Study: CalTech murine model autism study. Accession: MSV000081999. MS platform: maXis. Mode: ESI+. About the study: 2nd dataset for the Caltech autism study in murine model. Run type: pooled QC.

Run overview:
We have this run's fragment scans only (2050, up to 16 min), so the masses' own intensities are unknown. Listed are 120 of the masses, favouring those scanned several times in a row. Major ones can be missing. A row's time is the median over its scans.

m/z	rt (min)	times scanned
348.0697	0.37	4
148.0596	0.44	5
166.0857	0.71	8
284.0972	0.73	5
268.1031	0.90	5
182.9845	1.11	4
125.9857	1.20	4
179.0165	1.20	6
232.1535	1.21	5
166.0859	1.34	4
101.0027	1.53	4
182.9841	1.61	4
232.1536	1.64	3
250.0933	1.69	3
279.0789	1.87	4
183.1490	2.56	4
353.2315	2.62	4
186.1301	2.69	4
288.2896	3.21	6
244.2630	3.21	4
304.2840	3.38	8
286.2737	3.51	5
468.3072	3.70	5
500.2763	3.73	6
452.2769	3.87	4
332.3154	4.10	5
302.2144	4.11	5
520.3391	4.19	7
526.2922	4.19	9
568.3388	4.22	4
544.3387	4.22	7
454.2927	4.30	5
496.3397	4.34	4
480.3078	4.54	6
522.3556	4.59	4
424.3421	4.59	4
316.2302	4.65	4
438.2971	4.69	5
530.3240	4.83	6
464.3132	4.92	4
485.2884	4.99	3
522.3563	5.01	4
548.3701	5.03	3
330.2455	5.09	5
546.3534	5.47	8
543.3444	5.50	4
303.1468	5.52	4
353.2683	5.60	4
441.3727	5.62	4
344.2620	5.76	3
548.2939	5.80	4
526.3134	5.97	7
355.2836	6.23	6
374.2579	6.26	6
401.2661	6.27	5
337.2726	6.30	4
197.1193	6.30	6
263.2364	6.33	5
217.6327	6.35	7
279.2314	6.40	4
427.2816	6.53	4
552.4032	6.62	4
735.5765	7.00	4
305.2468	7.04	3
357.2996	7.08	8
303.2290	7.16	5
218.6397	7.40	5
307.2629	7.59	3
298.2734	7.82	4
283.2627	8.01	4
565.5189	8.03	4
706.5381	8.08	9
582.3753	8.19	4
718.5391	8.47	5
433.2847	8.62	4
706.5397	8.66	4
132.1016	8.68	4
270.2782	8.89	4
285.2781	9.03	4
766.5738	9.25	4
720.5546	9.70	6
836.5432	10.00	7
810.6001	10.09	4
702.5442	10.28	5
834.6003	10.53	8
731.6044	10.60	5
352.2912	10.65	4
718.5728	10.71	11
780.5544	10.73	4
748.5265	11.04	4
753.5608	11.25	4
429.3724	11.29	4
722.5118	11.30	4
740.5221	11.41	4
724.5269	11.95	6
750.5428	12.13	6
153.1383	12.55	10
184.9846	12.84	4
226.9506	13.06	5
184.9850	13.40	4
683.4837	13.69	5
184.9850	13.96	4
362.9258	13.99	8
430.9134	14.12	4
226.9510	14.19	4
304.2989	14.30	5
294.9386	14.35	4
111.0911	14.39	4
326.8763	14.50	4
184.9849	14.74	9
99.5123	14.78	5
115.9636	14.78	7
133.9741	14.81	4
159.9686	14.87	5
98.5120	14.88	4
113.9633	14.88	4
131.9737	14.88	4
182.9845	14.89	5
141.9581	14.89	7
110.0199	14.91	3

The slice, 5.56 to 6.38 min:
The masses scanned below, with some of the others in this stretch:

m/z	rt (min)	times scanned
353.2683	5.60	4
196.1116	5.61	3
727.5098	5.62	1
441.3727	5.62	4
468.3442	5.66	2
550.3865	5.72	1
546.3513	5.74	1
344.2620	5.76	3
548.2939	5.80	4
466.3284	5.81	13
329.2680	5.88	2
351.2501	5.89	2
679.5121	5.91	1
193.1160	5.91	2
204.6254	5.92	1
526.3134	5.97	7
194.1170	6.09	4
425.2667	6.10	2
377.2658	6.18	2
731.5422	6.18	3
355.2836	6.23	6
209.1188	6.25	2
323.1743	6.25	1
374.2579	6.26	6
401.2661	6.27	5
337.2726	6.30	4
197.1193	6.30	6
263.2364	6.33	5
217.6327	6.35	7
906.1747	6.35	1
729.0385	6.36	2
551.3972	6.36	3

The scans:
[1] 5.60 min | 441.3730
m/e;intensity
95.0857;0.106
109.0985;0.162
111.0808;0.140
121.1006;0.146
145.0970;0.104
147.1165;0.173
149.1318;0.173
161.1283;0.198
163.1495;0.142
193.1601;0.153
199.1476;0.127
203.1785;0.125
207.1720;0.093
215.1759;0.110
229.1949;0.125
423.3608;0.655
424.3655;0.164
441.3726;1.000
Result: The ion is C30H49O2+.

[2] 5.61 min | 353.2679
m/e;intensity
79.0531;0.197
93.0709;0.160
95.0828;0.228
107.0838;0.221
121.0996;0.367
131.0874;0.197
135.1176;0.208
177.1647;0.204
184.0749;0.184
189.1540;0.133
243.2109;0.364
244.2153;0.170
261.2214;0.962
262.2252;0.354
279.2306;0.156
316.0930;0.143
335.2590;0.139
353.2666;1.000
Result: Tentatively the lipid MG 18:3 (C21H36O4, [M+H]+).

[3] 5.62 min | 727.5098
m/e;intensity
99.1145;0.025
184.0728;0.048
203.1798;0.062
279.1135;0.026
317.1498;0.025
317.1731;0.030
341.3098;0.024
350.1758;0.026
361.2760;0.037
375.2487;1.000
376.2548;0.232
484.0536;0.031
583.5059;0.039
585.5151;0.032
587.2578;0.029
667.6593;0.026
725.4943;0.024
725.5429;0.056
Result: Appears at about the same time as scan 2, and the two masses fit one molecule, C21H36O4, as [M+H]+ there and [2M+Na]+ here. That would make the ion C42H72NaO8+.
Assigned peaks:
203.1798: C15H23+
375.2487: C21H36NaO4+

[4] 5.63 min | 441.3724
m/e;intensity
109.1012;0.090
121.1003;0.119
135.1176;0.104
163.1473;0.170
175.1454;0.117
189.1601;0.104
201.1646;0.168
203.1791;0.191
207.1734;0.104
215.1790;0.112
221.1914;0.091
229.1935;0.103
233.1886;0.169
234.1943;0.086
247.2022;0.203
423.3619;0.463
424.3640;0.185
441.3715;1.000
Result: The ion is C30H49O2+.

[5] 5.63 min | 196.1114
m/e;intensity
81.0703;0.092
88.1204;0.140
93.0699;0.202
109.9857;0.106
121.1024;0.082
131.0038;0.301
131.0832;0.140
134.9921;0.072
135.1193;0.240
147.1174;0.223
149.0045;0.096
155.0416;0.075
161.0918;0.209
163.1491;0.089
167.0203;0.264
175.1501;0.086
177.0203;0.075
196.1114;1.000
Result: By mass alone: 93.0699 C7H9+, 81.0703 C6H9+.

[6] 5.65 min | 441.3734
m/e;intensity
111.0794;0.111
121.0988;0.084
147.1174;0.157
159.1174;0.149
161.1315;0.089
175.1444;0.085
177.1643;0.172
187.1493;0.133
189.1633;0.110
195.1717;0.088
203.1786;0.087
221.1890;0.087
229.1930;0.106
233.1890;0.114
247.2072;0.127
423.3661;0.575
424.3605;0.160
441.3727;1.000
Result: Tentative composition C30H49O2+.

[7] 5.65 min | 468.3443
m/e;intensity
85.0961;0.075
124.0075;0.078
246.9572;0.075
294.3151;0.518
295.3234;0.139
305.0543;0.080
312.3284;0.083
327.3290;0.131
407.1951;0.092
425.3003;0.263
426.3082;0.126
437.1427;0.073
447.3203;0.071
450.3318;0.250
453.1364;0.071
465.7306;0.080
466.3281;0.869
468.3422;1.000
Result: Tentative composition C23H51NO6P+. A better scan would help confirm this.
Assigned peaks:
294.3151: C20H40N+
425.3003: C21H46O6P+ loss of C2H5N
450.3318: C23H49NO5P+ loss of H2O
468.3422: precursor

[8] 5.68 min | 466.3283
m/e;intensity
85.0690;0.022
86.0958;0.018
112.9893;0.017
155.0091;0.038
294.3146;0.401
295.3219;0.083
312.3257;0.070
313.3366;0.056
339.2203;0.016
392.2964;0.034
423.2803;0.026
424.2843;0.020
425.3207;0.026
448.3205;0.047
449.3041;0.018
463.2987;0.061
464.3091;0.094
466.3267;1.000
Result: Probably LPE O-18:1, C23H48NO6P, as [M+H]+.
Assigned peaks:
86.0958: C5H12N+
294.3146: C20H40N+
312.3257: C20H42NO+
466.3267: precursor

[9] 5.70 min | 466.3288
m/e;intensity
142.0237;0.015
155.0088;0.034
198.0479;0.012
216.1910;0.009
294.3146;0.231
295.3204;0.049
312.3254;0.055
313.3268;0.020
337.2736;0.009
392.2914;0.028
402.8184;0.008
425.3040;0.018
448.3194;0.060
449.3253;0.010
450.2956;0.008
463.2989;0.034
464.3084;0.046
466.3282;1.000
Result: Tentatively the lipid LPE O-18:1 (C23H48NO6P, [M+H]+). A better scan would help confirm this.
Assigned peaks:
294.3146: C20H40N+
312.3254: C20H42NO+
392.2914: C20H43NO4P+ loss of C3H6O2
448.3194: C23H47NO5P+ loss of H2O
466.3282: precursor

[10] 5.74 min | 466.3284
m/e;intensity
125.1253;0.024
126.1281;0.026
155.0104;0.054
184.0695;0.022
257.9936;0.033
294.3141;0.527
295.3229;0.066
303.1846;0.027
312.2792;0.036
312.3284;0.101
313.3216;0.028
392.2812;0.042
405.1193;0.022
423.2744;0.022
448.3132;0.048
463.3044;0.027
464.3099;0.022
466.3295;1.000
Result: Tentatively the lipid LPE O-18:1 (C23H48NO6P, [M+H]+).
Assigned peaks:
126.1281: C8H16N+
155.0104: C3H8O5P+
294.3141: C20H40N+
466.3295: precursor

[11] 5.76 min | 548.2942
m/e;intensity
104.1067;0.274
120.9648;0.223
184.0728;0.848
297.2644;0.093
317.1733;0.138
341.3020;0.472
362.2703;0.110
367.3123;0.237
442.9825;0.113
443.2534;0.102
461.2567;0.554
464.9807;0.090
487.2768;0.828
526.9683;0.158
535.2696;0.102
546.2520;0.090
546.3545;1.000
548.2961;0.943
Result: The ion is C24H48NNaO9P+. A better scan would help confirm this.

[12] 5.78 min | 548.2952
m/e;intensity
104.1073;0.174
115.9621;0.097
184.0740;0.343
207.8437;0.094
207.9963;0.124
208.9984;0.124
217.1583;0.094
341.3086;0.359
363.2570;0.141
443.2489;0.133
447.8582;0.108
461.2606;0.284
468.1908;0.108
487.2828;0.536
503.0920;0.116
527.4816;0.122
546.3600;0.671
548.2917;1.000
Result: The ion is C24H48NNaO9P+. A better scan would help confirm this.

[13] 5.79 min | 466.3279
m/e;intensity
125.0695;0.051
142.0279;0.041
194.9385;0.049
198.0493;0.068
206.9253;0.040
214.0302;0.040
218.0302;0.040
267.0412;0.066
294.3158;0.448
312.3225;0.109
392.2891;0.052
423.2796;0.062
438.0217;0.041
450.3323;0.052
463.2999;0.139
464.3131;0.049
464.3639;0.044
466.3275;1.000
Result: Probably LPE O-18:1, C23H48NO6P, as [M+H]+.

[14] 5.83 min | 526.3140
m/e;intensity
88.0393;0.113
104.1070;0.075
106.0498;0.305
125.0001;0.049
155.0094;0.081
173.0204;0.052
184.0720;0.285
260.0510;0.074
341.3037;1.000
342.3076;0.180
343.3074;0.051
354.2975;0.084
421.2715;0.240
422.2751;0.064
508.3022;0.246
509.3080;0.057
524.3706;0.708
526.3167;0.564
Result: Mass differences fit H2O to 508.3022. By mass alone: 106.0498 C3H8NO3+, 104.1070 C5H14NO+, 88.0393 C3H6NO2+.

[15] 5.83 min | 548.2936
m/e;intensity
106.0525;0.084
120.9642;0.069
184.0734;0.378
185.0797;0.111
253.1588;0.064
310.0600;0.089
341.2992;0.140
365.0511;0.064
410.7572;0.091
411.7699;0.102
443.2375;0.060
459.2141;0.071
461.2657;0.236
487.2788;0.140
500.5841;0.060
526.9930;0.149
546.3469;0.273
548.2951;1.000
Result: The ion is C24H48NNaO9P+. A better scan would help confirm this.

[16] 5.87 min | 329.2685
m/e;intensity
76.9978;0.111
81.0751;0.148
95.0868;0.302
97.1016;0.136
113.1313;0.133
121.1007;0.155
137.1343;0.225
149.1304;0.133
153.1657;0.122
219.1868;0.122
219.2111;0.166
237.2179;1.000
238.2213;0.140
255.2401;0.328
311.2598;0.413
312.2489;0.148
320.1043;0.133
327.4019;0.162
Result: The ion is C19H37O4+. Much of the strong signal is not assigned to this ion.

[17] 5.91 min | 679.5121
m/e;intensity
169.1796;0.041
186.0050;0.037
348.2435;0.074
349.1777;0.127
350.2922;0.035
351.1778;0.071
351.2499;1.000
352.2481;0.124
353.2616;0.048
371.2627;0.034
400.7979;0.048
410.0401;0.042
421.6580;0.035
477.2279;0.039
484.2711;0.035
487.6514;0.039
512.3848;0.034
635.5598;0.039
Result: Tentatively the lipid MG 16:1 (C19H36O4, [2M+Na]+). Another ion of the same compound would help confirm this.
Assigned peaks:
351.1778: C17H28NaO6+
351.2499: C19H36NaO4+

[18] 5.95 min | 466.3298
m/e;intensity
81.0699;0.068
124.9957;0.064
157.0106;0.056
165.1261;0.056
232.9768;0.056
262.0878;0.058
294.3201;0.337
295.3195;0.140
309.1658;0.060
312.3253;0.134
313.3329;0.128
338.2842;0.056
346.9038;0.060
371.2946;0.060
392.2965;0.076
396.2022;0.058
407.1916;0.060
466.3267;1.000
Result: Tentative composition C23H49NO6P+. A better scan would help confirm this.

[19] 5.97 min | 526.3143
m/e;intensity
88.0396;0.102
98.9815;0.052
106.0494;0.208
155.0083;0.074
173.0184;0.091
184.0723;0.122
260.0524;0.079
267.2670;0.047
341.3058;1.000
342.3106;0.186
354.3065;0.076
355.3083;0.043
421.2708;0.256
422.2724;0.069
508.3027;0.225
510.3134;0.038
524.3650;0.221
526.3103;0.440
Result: The ion is C24H49NO9P+.

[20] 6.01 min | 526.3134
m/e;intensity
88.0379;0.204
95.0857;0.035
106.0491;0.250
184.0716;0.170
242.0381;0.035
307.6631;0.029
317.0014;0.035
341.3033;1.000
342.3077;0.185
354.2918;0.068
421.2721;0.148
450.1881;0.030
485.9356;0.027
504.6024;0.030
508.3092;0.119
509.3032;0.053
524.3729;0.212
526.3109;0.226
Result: Tentatively the lipid LPS 18:0 (C24H48NO9P, [M+H]+). A better scan would help confirm this.
Assigned peaks:
106.0491: C3H8NO3+
341.3033: C21H41O3+
421.2721: C21H42O6P+
526.3109: precursor

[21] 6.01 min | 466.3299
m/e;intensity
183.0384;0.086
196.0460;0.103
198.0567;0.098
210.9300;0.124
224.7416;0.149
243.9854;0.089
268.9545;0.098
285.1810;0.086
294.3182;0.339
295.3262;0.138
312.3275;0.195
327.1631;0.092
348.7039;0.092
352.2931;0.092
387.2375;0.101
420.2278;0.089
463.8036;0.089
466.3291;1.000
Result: Tentative composition C23H49NO6P+. A better scan would help confirm this.

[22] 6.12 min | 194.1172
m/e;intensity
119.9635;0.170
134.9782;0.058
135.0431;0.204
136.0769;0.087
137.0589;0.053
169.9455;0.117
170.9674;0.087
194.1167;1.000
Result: The ion is C11H16NO2+.

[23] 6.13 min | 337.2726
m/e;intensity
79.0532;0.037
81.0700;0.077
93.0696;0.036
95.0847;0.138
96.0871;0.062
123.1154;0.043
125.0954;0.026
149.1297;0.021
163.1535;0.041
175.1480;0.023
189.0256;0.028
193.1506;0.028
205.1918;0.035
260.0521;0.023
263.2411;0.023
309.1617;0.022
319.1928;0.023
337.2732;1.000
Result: Likely formula C21H36O3 ([M+H]+, ion C21H37O3+).

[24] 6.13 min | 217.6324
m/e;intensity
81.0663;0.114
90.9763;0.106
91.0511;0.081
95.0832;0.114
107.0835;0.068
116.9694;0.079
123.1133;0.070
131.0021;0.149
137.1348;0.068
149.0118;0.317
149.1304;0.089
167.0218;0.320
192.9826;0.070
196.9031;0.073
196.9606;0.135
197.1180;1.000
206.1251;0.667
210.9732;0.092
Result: Unassigned.

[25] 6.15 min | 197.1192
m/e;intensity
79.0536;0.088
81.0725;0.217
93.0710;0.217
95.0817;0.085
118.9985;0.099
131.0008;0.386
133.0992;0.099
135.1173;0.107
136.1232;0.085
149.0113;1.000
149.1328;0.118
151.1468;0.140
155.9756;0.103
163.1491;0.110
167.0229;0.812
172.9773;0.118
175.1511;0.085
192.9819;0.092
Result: Unknown.

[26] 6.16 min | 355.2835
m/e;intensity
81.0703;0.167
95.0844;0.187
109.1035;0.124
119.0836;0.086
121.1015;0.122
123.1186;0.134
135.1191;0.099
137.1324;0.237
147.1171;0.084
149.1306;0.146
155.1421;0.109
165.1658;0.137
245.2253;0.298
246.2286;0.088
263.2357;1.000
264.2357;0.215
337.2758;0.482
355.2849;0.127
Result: Probably MG 18:2, C21H38O4, as [M+H]+. A better scan would help confirm this.
Assigned peaks:
81.0703: C6H9+
95.0844: C7H11+
121.1015: C9H13+
137.1324: C10H17+
147.1171: C11H15+
155.1421: C10H19O+
245.2253: C18H29+
263.2357: C18H31O+ loss of C3H8O3
355.2849: precursor

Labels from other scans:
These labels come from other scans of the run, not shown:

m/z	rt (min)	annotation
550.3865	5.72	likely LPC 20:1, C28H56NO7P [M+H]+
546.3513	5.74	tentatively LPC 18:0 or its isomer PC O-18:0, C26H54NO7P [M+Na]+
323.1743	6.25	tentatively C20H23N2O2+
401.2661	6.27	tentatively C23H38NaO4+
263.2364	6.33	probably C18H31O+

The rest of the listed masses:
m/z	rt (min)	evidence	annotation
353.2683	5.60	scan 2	tentatively MG 18:3, C21H36O4 [M+H]+
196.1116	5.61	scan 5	unlabelled
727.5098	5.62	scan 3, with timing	probably [2M+Na]+ of the molecule that gives 353.2683 (tentatively MG 18:3)
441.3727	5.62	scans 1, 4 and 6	probably C30H49O2+
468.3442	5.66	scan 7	tentatively C23H51NO6P+
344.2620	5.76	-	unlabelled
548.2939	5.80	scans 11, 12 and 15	probably C24H48NNaO9P+
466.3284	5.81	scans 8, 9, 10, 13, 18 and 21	likely LPE O-18:1, C23H48NO6P [M+H]+
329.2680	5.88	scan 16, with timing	probably [M+H]+ of the molecule that gives 679.5121 (tentatively MG 16:1)
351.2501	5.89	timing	probably [M+Na]+ of the molecule that gives 679.5121 (tentatively MG 16:1)
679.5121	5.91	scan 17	tentatively MG 16:1, C19H36O4 [2M+Na]+
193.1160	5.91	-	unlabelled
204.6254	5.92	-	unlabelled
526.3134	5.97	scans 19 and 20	tentatively LPS 18:0, C24H48NO9P [M+H]+
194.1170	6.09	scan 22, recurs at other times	probably C11H16NO2+ (perhaps background, or a peak's tail)
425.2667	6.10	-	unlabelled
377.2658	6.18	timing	probably [M+Na]+ of the molecule that gives 355.2836 (likely MG 18:2)
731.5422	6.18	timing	probably [2M+Na]+ of the molecule that gives 355.2836 (likely MG 18:2)
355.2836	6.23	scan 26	likely MG 18:2, C21H38O4 [M+H]+
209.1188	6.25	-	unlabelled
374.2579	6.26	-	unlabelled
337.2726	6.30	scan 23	probably C21H36O3 [M+H]+
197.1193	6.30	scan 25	unlabelled
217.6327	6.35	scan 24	unlabelled
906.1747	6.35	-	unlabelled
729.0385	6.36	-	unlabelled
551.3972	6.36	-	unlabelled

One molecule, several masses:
- At 5.60 min, 2 masses probably come from one molecule, tentatively MG 18:3 (C21H36O4): 353.2683 [M+H]+ and 727.5098 [2M+Na]+.
- At 5.91 min, 3 masses probably come from one molecule, tentatively MG 16:1 (C19H36O4): 679.5121 [2M+Na]+, 329.2680 [M+H]+ and 351.2501 [M+Na]+.
- At 6.23 min, 3 masses probably come from one molecule, likely MG 18:2 (C21H38O4): 355.2836 [M+H]+, 377.2658 [M+Na]+ and 731.5422 [2M+Na]+.